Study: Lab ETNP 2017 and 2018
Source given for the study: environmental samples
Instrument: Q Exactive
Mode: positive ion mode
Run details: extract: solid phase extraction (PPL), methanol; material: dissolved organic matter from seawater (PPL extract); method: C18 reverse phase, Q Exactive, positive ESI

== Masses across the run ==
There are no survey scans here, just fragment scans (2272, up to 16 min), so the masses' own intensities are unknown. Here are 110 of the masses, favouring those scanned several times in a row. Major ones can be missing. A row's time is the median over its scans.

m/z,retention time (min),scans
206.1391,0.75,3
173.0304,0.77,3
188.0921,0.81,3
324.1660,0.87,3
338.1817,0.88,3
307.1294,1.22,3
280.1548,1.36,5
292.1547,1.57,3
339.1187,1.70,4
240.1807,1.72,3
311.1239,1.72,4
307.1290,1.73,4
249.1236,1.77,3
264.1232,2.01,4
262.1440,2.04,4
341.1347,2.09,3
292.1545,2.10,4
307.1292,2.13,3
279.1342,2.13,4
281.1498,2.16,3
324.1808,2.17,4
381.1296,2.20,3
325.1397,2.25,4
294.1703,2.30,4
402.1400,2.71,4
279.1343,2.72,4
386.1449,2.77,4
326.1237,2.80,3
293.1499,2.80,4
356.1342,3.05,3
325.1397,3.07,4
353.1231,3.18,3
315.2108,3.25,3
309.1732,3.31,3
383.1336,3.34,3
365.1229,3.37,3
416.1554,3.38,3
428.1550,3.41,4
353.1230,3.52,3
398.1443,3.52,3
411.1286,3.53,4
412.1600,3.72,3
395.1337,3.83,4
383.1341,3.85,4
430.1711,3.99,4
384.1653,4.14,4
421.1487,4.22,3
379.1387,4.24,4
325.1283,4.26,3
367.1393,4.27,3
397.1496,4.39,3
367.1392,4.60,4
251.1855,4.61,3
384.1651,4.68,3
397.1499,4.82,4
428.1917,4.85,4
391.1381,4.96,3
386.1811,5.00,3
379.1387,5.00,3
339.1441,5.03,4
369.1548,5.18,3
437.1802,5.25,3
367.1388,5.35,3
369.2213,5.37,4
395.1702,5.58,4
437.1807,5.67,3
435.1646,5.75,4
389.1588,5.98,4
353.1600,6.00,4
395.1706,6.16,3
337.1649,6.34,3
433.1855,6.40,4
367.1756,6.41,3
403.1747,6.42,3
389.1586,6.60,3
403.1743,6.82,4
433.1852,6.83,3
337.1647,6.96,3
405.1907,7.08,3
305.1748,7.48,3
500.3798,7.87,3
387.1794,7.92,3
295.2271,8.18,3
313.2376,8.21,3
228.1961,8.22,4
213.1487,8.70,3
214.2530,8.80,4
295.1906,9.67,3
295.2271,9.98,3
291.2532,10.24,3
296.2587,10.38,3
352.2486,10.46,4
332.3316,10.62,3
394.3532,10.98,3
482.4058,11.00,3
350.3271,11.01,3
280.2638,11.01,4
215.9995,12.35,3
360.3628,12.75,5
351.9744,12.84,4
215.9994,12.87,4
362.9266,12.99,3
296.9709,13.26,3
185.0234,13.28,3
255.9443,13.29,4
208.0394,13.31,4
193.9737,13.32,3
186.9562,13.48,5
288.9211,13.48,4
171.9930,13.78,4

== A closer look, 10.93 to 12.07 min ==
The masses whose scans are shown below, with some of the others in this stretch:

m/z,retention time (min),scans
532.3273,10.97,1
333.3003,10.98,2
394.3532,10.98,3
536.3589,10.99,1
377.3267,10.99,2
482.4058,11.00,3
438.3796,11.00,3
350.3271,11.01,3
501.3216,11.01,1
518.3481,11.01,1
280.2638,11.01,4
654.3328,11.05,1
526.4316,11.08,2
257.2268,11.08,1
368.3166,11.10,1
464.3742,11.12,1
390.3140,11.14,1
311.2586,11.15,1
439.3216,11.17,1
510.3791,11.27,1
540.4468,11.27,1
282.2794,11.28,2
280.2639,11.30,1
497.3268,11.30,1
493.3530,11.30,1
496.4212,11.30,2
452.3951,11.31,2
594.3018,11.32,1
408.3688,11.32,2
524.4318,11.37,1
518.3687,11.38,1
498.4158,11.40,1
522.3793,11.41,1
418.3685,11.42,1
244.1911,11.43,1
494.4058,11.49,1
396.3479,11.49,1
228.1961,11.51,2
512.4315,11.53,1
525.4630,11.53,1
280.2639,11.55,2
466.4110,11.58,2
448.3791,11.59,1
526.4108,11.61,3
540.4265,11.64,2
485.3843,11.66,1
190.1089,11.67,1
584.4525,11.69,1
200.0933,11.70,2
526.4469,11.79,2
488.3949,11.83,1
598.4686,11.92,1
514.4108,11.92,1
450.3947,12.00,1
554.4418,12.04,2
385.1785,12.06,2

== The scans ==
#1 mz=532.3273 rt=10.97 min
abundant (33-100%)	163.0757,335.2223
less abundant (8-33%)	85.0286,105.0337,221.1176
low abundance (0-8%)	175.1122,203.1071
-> Ion formula C30H46NO7+; adduct and structure open.
Annotated peaks:
  m/z 85.0286 C4H5O2+
  m/z 105.0337 C7H5O+
  m/z 163.0757 C10H11O2+
  m/z 175.1122 C12H15O+
  m/z 221.1176 C13H17O3+
  m/z 335.2223 C20H31O4+

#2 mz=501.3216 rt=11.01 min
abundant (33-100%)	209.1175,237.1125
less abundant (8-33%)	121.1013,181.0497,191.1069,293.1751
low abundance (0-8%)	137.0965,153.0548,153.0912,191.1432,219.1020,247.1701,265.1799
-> Ion formula C30H45O6+; adduct and structure open.
Annotated peaks:
  m/z 121.1013 C9H13+
  m/z 153.0548 C8H9O3+
  m/z 153.0912 C9H13O2+
  m/z 181.0497 C9H9O4+
  m/z 191.1069 C12H15O2+
  m/z 191.1432 C13H19O+
  m/z 209.1175 C12H17O3+
  m/z 219.1020 C13H15O3+
  m/z 237.1125 C13H17O4+
  m/z 247.1701 C16H23O2+
  m/z 265.1799 C16H25O3+
  m/z 293.1751 C17H25O4+

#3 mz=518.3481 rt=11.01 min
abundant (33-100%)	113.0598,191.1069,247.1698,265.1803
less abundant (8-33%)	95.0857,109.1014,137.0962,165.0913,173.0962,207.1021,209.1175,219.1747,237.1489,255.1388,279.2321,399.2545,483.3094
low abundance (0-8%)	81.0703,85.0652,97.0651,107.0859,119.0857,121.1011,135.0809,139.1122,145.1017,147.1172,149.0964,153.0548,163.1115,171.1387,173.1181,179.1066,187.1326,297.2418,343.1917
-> Tentative composition C30H48NO6+.
Annotated peaks:
  m/z 81.0703 C6H9+
  m/z 95.0857 C7H11+
  m/z 97.0651 C6H9O+
  m/z 107.0859 C8H11+
  m/z 109.1014 C8H13+
  m/z 113.0598 C6H9O2+
  m/z 121.1011 C9H13+
  m/z 135.0809 C9H11O+
  m/z 137.0962 C9H13O+
  m/z 145.1017 C11H13+
  m/z 147.1172 C11H15+
  m/z 149.0964 C10H13O+
  m/z 153.0548 C8H9O3+
  m/z 165.0913 C10H13O2+
  m/z 171.1387 C10H19O2+
  m/z 173.0962 C12H13O+
  m/z 173.1181 C9H17O3+
  m/z 179.1066 C11H15O2+
  m/z 191.1069 C12H15O2+
  m/z 207.1021 C12H15O3+
  m/z 209.1175 C12H17O3+
  m/z 219.1747 C15H23O+
  m/z 237.1489 C14H21O3+
  m/z 247.1698 C16H23O2+
  m/z 255.1388 C17H19O2+
  m/z 265.1803 C16H25O3+
  m/z 279.2321 C18H31O2+
  m/z 297.2418 C18H33O3+
  m/z 343.1917 C21H27O4+
  m/z 399.2545 C25H35O4+

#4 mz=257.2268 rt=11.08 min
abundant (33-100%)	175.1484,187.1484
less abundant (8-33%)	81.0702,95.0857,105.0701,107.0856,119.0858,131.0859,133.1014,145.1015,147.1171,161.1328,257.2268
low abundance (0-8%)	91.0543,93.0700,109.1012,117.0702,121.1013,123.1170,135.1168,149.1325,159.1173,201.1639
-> Ion formula C19H29+; adduct and structure open.
Annotated peaks:
  m/z 81.0702 C6H9+
  m/z 91.0543 C7H7+
  m/z 93.0700 C7H9+
  m/z 95.0857 C7H11+
  m/z 105.0701 C8H9+
  m/z 107.0856 C8H11+
  m/z 109.1012 C8H13+
  m/z 117.0702 C9H9+
  m/z 119.0858 C9H11+
  m/z 131.0859 C10H11+
  m/z 133.1014 C10H13+
  m/z 135.1168 C10H15+
  m/z 145.1015 C11H13+
  m/z 147.1171 C11H15+
  m/z 159.1173 C12H15+ loss of C7H14
  m/z 161.1328 C12H17+ loss of C7H12
  m/z 175.1484 C13H19+ loss of C6H10
  m/z 187.1484 C14H19+ loss of C5H10
  m/z 201.1639 C15H21+ loss of C4H8
  m/z 257.2268 C19H29+ (precursor)

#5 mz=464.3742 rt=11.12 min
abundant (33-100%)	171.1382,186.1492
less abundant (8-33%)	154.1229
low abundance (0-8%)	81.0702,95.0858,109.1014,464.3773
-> Tentative composition C28H50NO4+.
Annotated peaks:
  m/z 95.0858 C7H11+
  m/z 109.1014 C8H13+
  m/z 154.1229 C9H16NO+
  m/z 171.1382 C10H19O2+
  m/z 186.1492 C10H20NO2+
  m/z 464.3773 C28H50NO4+ (precursor)

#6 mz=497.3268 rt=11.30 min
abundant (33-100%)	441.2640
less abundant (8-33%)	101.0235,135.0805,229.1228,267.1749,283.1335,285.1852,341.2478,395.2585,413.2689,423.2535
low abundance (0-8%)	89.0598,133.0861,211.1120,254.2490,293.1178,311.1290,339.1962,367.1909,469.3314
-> Formula only (level 4): ion C31H45O5+; adduct uncertain.
Annotated peaks:
  m/z 101.0235 C4H5O3+
  m/z 135.0805 C9H11O+
  m/z 211.1120 C15H15O+
  m/z 229.1228 C15H17O2+
  m/z 267.1749 C19H23O+
  m/z 283.1335 C18H19O3+
  m/z 285.1852 C19H25O2+
  m/z 311.1290 C19H19O4+
  m/z 339.1962 C22H27O3+
  m/z 341.2478 C23H33O2+
  m/z 395.2585 C26H35O3+
  m/z 413.2689 C26H37O4+ loss of C5H8O
  m/z 423.2535 C27H35O4+ loss of C4H10O
  m/z 441.2640 C27H37O5+ loss of C4H8
  m/z 469.3314 C30H45O4+ loss of CO

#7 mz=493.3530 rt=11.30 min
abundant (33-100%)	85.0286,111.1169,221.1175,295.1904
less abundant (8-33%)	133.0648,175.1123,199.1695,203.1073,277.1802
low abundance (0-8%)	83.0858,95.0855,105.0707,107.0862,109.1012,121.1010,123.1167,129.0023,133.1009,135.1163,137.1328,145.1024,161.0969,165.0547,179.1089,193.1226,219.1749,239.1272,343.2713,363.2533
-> Tentative composition C29H49O6+.
Annotated peaks:
  m/z 83.0858 C6H11+
  m/z 85.0286 C4H5O2+
  m/z 95.0855 C7H11+
  m/z 109.1012 C8H13+
  m/z 111.1169 C8H15+
  m/z 133.0648 C9H9O+
  m/z 135.1163 C10H15+
  m/z 137.1328 C10H17+
  m/z 161.0969 C11H13O+
  m/z 175.1123 C12H15O+
  m/z 193.1226 C12H17O2+
  m/z 199.1695 C12H23O2+
  m/z 203.1073 C13H15O2+
  m/z 219.1749 C15H23O+
  m/z 221.1175 C13H17O3+
  m/z 239.1272 C13H19O4+
  m/z 277.1802 C17H25O3+
  m/z 295.1904 C17H27O4+
  m/z 363.2533 C22H35O4+

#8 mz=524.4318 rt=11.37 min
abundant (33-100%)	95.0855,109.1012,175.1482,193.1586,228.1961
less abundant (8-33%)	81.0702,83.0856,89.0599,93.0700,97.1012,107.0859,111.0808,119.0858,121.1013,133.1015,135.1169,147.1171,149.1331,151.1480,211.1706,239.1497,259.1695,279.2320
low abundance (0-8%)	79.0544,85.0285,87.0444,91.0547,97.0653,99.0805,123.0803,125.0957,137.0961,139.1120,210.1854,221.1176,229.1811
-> Formula only (level 4): ion C31H58NO5+; adduct uncertain.
Annotated peaks:
  m/z 79.0544 C6H7+
  m/z 81.0702 C6H9+
  m/z 83.0856 C6H11+
  m/z 85.0285 C4H5O2+
  m/z 87.0444 C4H7O2+
  m/z 91.0547 C7H7+
  m/z 93.0700 C7H9+
  m/z 95.0855 C7H11+
  m/z 97.0653 C6H9O+
  m/z 97.1012 C7H13+
  m/z 99.0805 C6H11O+
  m/z 107.0859 C8H11+
  m/z 109.1012 C8H13+
  m/z 111.0808 C7H11O+
  m/z 119.0858 C9H11+
  m/z 121.1013 C9H13+
  m/z 123.0803 C8H11O+
  m/z 125.0957 C8H13O+
  m/z 133.1015 C10H13+
  m/z 135.1169 C10H15+
  m/z 137.0961 C9H13O+
  m/z 139.1120 C9H15O+
  m/z 147.1171 C11H15+
  m/z 149.1331 C11H17+
  m/z 151.1480 C11H19+
  m/z 175.1482 C13H19+
  m/z 193.1586 C13H21O+
  m/z 210.1854 C13H24NO+
  m/z 221.1176 C13H17O3+
  m/z 228.1961 C13H26NO2+
  m/z 259.1695 C17H23O2+
  m/z 279.2320 C18H31O2+

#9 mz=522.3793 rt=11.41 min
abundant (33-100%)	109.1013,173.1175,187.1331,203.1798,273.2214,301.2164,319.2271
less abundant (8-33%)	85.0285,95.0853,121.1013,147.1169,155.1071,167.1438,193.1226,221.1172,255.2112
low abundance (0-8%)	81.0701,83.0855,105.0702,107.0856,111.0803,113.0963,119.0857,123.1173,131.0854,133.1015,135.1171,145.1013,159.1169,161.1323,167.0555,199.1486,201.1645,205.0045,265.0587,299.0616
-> Ion formula C30H52NO6+; adduct and structure open.
Annotated peaks:
  m/z 81.0701 C6H9+
  m/z 85.0285 C4H5O2+
  m/z 95.0853 C7H11+
  m/z 105.0702 C8H9+
  m/z 107.0856 C8H11+
  m/z 109.1013 C8H13+
  m/z 113.0963 C7H13O+
  m/z 119.0857 C9H11+
  m/z 121.1013 C9H13+
  m/z 123.1173 C9H15+
  m/z 133.1015 C10H13+
  m/z 135.1171 C10H15+
  m/z 145.1013 C11H13+
  m/z 147.1169 C11H15+
  m/z 155.1071 C9H15O2+
  m/z 167.1438 C11H19O+
  m/z 173.1175 C9H17O3+
  m/z 187.1331 C10H19O3+
  m/z 193.1226 C12H17O2+
  m/z 199.1486 C15H19+
  m/z 201.1645 C15H21+
  m/z 203.1798 C15H23+
  m/z 221.1172 C13H17O3+
  m/z 255.2112 C19H27+
  m/z 273.2214 C19H29O+
  m/z 301.2164 C20H29O2+
  m/z 319.2271 C20H31O3+

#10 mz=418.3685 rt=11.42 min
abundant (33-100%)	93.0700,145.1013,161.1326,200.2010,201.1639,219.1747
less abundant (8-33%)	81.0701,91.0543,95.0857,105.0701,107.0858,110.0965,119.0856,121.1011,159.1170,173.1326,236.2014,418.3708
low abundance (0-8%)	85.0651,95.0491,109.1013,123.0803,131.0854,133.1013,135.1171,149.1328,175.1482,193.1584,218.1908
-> Tentative composition C27H48NO2+.
Annotated peaks:
  m/z 81.0701 C6H9+
  m/z 85.0651 C5H9O+
  m/z 91.0543 C7H7+
  m/z 93.0700 C7H9+
  m/z 95.0857 C7H11+
  m/z 105.0701 C8H9+
  m/z 107.0858 C8H11+
  m/z 109.1013 C8H13+
  m/z 110.0965 C7H12N+
  m/z 119.0856 C9H11+
  m/z 121.1011 C9H13+
  m/z 131.0854 C10H11+
  m/z 133.1013 C10H13+
  m/z 145.1013 C11H13+
  m/z 149.1328 C11H17+
  m/z 159.1170 C12H15+
  m/z 161.1326 C12H17+
  m/z 173.1326 C13H17+
  m/z 175.1482 C13H19+
  m/z 200.2010 C12H26NO+
  m/z 201.1639 C15H21+
  m/z 219.1747 C15H23O+
  m/z 236.2014 C15H26NO+
  m/z 418.3708 C27H48NO2+ (precursor)

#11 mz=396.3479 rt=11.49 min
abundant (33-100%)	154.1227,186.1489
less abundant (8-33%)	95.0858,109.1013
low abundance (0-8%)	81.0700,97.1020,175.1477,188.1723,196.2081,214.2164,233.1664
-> Likely formula C24H45NO3 ([M+H]+, ion C24H46NO3+).
Annotated peaks:
  m/z 81.0700 C6H9+
  m/z 95.0858 C7H11+
  m/z 109.1013 C8H13+
  m/z 154.1227 C9H16NO+
  m/z 186.1489 C10H20NO2+
  m/z 214.2164 C13H28NO+
Ranked candidates for C24H45NO3 [M+H]+:
  CCCCCCCCCCCCCCC(=O)NCC1(CC(=O)O)CCCCC1 (in silico), p=0.09
  CCCCCCCCCCCCCC(=O)NCC1(CC(=O)OC)CCCCC1 (in silico), p=0.03
  something else, p=0.88

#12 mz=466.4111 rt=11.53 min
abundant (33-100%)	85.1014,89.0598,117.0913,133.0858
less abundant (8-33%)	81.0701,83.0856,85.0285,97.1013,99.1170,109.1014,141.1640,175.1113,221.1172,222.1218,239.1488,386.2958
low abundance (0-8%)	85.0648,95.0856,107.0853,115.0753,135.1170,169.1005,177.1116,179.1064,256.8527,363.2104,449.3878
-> Likely formula C25H52O6 ([M+NH4]+, ion C25H56NO6+). Class: Organooxygen compounds.
Annotated peaks:
  m/z 81.0701 C6H9+
  m/z 83.0856 C6H11+
  m/z 85.0285 C4H5O2+
  m/z 85.0648 C5H9O+
  m/z 85.1014 C6H13+
  m/z 95.0856 C7H11+
  m/z 97.1013 C7H13+
  m/z 99.1170 C7H15+
  m/z 107.0853 C8H11+
  m/z 109.1014 C8H13+
  m/z 115.0753 C6H11O2+
  m/z 117.0913 C6H13O2+
  m/z 135.1170 C10H15+
  m/z 141.1640 C10H21+
  m/z 175.1113 C12H15O+
  m/z 179.1064 C11H15O2+
  m/z 239.1488 C10H23O6+
Ranked candidates for C25H52O6 [M+NH4]+:
  CCCCCCCCCCOCC(C)OCC(C)OCC(C)OCC(C)OCC(C)O (in silico), p=0.19
  CCCCCCCCCCOC(C)COC(C)COC(C)COC(C)COC(C)CO, p=0.04
  something else, p=0.77

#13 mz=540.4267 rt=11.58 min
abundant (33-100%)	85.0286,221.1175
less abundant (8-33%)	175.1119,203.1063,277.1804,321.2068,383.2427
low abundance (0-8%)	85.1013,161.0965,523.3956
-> Likely formula C31H54O6 ([M+NH4]+, ion C31H58NO6+).
Annotated peaks:
  m/z 85.0286 C4H5O2+
  m/z 85.1013 C6H13+
  m/z 175.1119 C12H15O+
  m/z 203.1063 C13H15O2+
  m/z 221.1175 C13H17O3+
  m/z 277.1804 C17H25O3+
  m/z 383.2427 C21H35O6+

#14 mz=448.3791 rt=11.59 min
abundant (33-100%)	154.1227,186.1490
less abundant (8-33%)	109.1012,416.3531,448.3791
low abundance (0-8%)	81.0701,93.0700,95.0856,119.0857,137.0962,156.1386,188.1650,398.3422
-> Tentative composition C28H50NO3+.
Annotated peaks:
  m/z 81.0701 C6H9+
  m/z 93.0700 C7H9+
  m/z 95.0856 C7H11+
  m/z 109.1012 C8H13+
  m/z 137.0962 C9H13O+
  m/z 154.1227 C9H16NO+
  m/z 156.1386 C9H18NO+
  m/z 186.1490 C10H20NO2+
  m/z 398.3422 C27H44NO+
  m/z 416.3531 C27H46NO2+ loss of CH4O
  m/z 448.3791 C28H50NO3+ (precursor)

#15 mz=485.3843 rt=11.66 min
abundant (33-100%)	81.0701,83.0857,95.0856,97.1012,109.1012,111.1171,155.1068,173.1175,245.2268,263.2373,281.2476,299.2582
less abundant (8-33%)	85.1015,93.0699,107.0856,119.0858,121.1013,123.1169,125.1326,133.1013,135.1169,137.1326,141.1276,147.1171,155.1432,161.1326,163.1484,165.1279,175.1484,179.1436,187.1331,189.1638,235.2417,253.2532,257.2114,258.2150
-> Ion formula C28H53O6+; adduct and structure open. This ion alone may not settle the call.
Annotated peaks:
  m/z 81.0701 C6H9+
  m/z 83.0857 C6H11+
  m/z 85.1015 C6H13+
  m/z 93.0699 C7H9+
  m/z 95.0856 C7H11+
  m/z 97.1012 C7H13+
  m/z 107.0856 C8H11+
  m/z 109.1012 C8H13+
  m/z 111.1171 C8H15+
  m/z 119.0858 C9H11+
  m/z 121.1013 C9H13+
  m/z 123.1169 C9H15+
  m/z 125.1326 C9H17+
  m/z 133.1013 C10H13+
  m/z 135.1169 C10H15+
  m/z 137.1326 C10H17+
  m/z 141.1276 C9H17O+
  m/z 147.1171 C11H15+
  m/z 155.1068 C9H15O2+
  m/z 155.1432 C10H19O+
  m/z 161.1326 C12H17+
  m/z 163.1484 C12H19+
  m/z 165.1279 C11H17O+
  m/z 173.1175 C9H17O3+
  m/z 175.1484 C13H19+
  m/z 179.1436 C12H19O+
  m/z 187.1331 C10H19O3+
  m/z 189.1638 C14H21+
  m/z 235.2417 C17H31+
  m/z 245.2268 C18H29+
  m/z 253.2532 C17H33O+
  m/z 257.2114 C15H29O3+
  m/z 263.2373 C18H31O+
  m/z 281.2476 C18H33O2+
  m/z 299.2582 C18H35O3+

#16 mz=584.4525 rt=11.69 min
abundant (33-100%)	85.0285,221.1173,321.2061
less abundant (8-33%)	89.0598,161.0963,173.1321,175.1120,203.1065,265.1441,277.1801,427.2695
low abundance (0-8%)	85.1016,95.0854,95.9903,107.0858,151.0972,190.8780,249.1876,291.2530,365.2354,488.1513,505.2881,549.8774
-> Likely formula C33H58O7 ([M+NH4]+, ion C33H62NO7+).
Annotated peaks:
  m/z 85.0285 C4H5O2+
  m/z 85.1016 C6H13+
  m/z 95.0854 C7H11+
  m/z 107.0858 C8H11+
  m/z 151.0972 C6H15O4+
  m/z 161.0963 C11H13O+
  m/z 173.1321 C13H17+
  m/z 175.1120 C12H15O+
  m/z 203.1065 C13H15O2+
  m/z 221.1173 C13H17O3+
  m/z 265.1441 C15H21O4+
  m/z 277.1801 C17H25O3+
  m/z 291.2530 C16H35O4+
  m/z 321.2061 C19H29O4+
  m/z 427.2695 C23H39O7+

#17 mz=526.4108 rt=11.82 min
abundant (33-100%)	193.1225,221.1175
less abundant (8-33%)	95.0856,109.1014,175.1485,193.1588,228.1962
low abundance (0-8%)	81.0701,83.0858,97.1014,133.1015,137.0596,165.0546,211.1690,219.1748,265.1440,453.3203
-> Tentative composition C30H56NO6+.
Annotated peaks:
  m/z 81.0701 C6H9+
  m/z 83.0858 C6H11+
  m/z 95.0856 C7H11+
  m/z 97.1014 C7H13+
  m/z 109.1014 C8H13+
  m/z 133.1015 C10H13+
  m/z 137.0596 C8H9O2+
  m/z 165.0546 C9H9O3+
  m/z 175.1485 C13H19+
  m/z 193.1225 C12H17O2+
  m/z 193.1588 C13H21O+
  m/z 211.1690 C13H23O2+
  m/z 219.1748 C15H23O+
  m/z 221.1175 C13H17O3+
  m/z 228.1962 C13H26NO2+
  m/z 265.1440 C15H21O4+
  m/z 453.3203 C26H45O6+ loss of C4H11N

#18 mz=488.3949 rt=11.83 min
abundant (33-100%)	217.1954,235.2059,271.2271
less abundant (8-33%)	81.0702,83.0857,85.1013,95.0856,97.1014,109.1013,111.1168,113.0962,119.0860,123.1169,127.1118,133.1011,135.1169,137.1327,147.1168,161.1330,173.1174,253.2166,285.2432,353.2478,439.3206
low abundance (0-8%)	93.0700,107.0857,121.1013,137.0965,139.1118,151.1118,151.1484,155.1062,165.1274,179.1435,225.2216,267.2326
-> Likely formula C27H50O6 ([M+NH4]+, ion C27H54NO6+).
Annotated peaks:
  m/z 81.0702 C6H9+
  m/z 83.0857 C6H11+
  m/z 85.1013 C6H13+
  m/z 93.0700 C7H9+
  m/z 95.0856 C7H11+
  m/z 97.1014 C7H13+
  m/z 107.0857 C8H11+
  m/z 109.1013 C8H13+
  m/z 111.1168 C8H15+
  m/z 113.0962 C7H13O+
  m/z 119.0860 C9H11+
  m/z 121.1013 C9H13+
  m/z 123.1169 C9H15+
  m/z 127.1118 C8H15O+
  m/z 133.1011 C10H13+
  m/z 135.1169 C10H15+
  m/z 137.0965 C9H13O+
  m/z 137.1327 C10H17+
  m/z 139.1118 C9H15O+
  m/z 147.1168 C11H15+
  m/z 151.1118 C10H15O+
  m/z 151.1484 C11H19+
  m/z 155.1062 C9H15O2+
  m/z 161.1330 C12H17+
  m/z 165.1274 C11H17O+
  m/z 173.1174 C9H17O3+
  m/z 179.1435 C12H19O+
  m/z 217.1954 C16H25+
  m/z 225.2216 C15H29O+
  m/z 235.2059 C16H27O+
  m/z 253.2166 C16H29O2+
  m/z 267.2326 C17H31O2+
  m/z 271.2271 C16H31O3+
  m/z 285.2432 C17H33O3+

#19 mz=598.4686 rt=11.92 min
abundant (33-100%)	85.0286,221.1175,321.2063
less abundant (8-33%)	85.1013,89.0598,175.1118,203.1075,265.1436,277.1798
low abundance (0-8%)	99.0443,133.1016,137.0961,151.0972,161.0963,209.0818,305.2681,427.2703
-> Likely formula C34H60O7 ([M+NH4]+, ion C34H64NO7+).
Annotated peaks:
  m/z 85.0286 C4H5O2+
  m/z 85.1013 C6H13+
  m/z 99.0443 C5H7O2+
  m/z 137.0961 C9H13O+
  m/z 161.0963 C11H13O+
  m/z 175.1118 C12H15O+
  m/z 203.1075 C13H15O2+
  m/z 221.1175 C13H17O3+
  m/z 265.1436 C15H21O4+
  m/z 277.1798 C17H25O3+
  m/z 305.2681 C17H37O4+
  m/z 321.2063 C19H29O4+
  m/z 427.2703 C23H39O7+

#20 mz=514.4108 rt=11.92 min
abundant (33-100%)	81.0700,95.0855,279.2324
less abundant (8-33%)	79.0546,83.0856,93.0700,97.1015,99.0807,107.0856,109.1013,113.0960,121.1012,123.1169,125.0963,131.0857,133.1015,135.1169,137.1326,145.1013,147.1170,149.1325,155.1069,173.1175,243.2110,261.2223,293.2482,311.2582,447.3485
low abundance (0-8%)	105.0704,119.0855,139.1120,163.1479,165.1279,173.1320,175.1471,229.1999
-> Ion formula C29H56NO6+; adduct and structure open.
Annotated peaks:
  m/z 79.0546 C6H7+
  m/z 81.0700 C6H9+
  m/z 83.0856 C6H11+
  m/z 93.0700 C7H9+
  m/z 95.0855 C7H11+
  m/z 97.1015 C7H13+
  m/z 99.0807 C6H11O+
  m/z 105.0704 C8H9+
  m/z 107.0856 C8H11+
  m/z 109.1013 C8H13+
  m/z 113.0960 C7H13O+
  m/z 119.0855 C9H11+
  m/z 121.1012 C9H13+
  m/z 123.1169 C9H15+
  m/z 125.0963 C8H13O+
  m/z 131.0857 C10H11+
  m/z 133.1015 C10H13+
  m/z 135.1169 C10H15+
  m/z 137.1326 C10H17+
  m/z 139.1120 C9H15O+
  m/z 145.1013 C11H13+
  m/z 147.1170 C11H15+
  m/z 149.1325 C11H17+
  m/z 155.1069 C9H15O2+
  m/z 163.1479 C12H19+
  m/z 165.1279 C11H17O+
  m/z 173.1175 C9H17O3+
  m/z 173.1320 C13H17+
  m/z 243.2110 C18H27+
  m/z 261.2223 C18H29O+
  m/z 279.2324 C18H31O2+
  m/z 293.2482 C19H33O2+
  m/z 311.2582 C19H35O3+
  m/z 447.3485 C28H47O4+

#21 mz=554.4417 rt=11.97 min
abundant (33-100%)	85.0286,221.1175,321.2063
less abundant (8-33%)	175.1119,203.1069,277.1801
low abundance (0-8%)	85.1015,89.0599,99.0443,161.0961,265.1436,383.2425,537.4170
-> Likely formula C32H56O6 ([M+NH4]+, ion C32H60NO6+).
Annotated peaks:
  m/z 85.0286 C4H5O2+
  m/z 85.1015 C6H13+
  m/z 161.0961 C11H13O+
  m/z 175.1119 C12H15O+
  m/z 203.1069 C13H15O2+
  m/z 221.1175 C13H17O3+
  m/z 265.1436 C15H21O4+
  m/z 277.1801 C17H25O3+
  m/z 383.2425 C21H35O6+

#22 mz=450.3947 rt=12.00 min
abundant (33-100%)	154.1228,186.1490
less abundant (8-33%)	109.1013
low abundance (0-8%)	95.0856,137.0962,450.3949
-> Ion formula C28H52NO3+; adduct and structure open. Class: Fatty Acyls.
Annotated peaks:
  m/z 109.1013 C8H13+
  m/z 137.0962 C9H13O+
  m/z 154.1228 C9H16NO+
  m/z 186.1490 C10H20NO2+
  m/z 450.3949 C28H52NO3+ (precursor)

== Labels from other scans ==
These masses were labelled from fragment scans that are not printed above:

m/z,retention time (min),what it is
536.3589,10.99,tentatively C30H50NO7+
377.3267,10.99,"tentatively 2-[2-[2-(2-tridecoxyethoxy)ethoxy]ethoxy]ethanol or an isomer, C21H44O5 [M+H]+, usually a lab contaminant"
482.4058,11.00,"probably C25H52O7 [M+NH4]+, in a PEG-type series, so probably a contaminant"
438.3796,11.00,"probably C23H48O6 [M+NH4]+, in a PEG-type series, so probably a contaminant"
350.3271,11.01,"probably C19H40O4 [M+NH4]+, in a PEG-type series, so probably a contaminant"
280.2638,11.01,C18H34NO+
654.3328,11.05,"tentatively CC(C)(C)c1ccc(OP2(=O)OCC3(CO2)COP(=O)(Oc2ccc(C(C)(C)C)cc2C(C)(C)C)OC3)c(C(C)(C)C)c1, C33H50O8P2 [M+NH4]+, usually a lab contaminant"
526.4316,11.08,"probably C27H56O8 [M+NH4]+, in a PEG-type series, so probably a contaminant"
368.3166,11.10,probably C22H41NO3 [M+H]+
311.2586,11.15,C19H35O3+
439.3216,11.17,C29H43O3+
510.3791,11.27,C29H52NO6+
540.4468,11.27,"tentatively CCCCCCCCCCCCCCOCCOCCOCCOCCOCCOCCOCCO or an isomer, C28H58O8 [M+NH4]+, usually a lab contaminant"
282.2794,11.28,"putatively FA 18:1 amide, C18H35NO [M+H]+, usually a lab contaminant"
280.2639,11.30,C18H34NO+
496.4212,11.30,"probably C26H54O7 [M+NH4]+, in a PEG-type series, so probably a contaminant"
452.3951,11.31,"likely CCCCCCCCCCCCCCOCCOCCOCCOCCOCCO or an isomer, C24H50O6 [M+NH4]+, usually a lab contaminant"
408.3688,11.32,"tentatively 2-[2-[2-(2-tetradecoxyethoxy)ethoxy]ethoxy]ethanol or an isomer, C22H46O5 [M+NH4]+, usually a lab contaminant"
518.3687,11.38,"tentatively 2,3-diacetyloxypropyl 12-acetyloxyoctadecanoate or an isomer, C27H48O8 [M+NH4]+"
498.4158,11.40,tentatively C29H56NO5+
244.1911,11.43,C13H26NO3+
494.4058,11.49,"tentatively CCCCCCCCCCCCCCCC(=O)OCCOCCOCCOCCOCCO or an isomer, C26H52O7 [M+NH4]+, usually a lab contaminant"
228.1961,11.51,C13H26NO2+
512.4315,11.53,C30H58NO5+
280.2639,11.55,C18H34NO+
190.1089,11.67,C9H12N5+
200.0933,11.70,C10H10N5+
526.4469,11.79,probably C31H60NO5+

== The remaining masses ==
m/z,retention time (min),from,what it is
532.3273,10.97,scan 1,C30H46NO7+
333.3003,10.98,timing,"probably [M+H]+ of the molecule that gives 350.3271 (C19H40O4), in a PEG-type series, so probably a contaminant"
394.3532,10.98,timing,"probably [M+NH4]+ of the molecule that gives 377.3267 (C21H44O5), usually a lab contaminant"
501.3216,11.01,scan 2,C30H45O6+
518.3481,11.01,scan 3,tentatively C30H48NO6+
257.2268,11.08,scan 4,C19H29+
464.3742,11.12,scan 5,tentatively C28H50NO4+
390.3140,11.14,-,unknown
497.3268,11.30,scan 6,C31H45O5+
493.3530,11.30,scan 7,tentatively C29H49O6+
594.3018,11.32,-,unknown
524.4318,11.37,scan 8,C31H58NO5+
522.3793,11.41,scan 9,C30H52NO6+
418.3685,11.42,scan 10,tentatively C27H48NO2+
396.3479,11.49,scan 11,probably C24H45NO3 [M+H]+
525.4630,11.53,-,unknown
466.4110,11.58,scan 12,probably C25H52O6 [M+NH4]+
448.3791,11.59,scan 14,tentatively C28H50NO3+
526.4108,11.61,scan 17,tentatively C30H56NO6+
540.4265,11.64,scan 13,probably C31H54O6 [M+NH4]+
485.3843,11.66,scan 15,probably C28H53O6+
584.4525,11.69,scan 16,probably C33H58O7 [M+NH4]+
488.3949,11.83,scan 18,probably C27H50O6 [M+NH4]+
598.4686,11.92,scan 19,probably C34H60O7 [M+NH4]+
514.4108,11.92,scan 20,C29H56NO6+
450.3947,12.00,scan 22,C28H52NO3+
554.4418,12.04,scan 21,probably C32H56O6 [M+NH4]+
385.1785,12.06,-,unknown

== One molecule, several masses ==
- At 10.99 min, 2 masses probably come from one molecule, tentatively 2-[2-[2-(2-tridecoxyethoxy)ethoxy]ethoxy]ethanol or an isomer (C21H44O5), usually a lab contaminant: 377.3267 [M+H]+ and 394.3532 [M+NH4]+.
- At 11.01 min, 2 masses probably come from one molecule, C19H40O4, in a PEG-type series, so probably a contaminant: 350.3271 [M+NH4]+ and 333.3003 [M+H]+.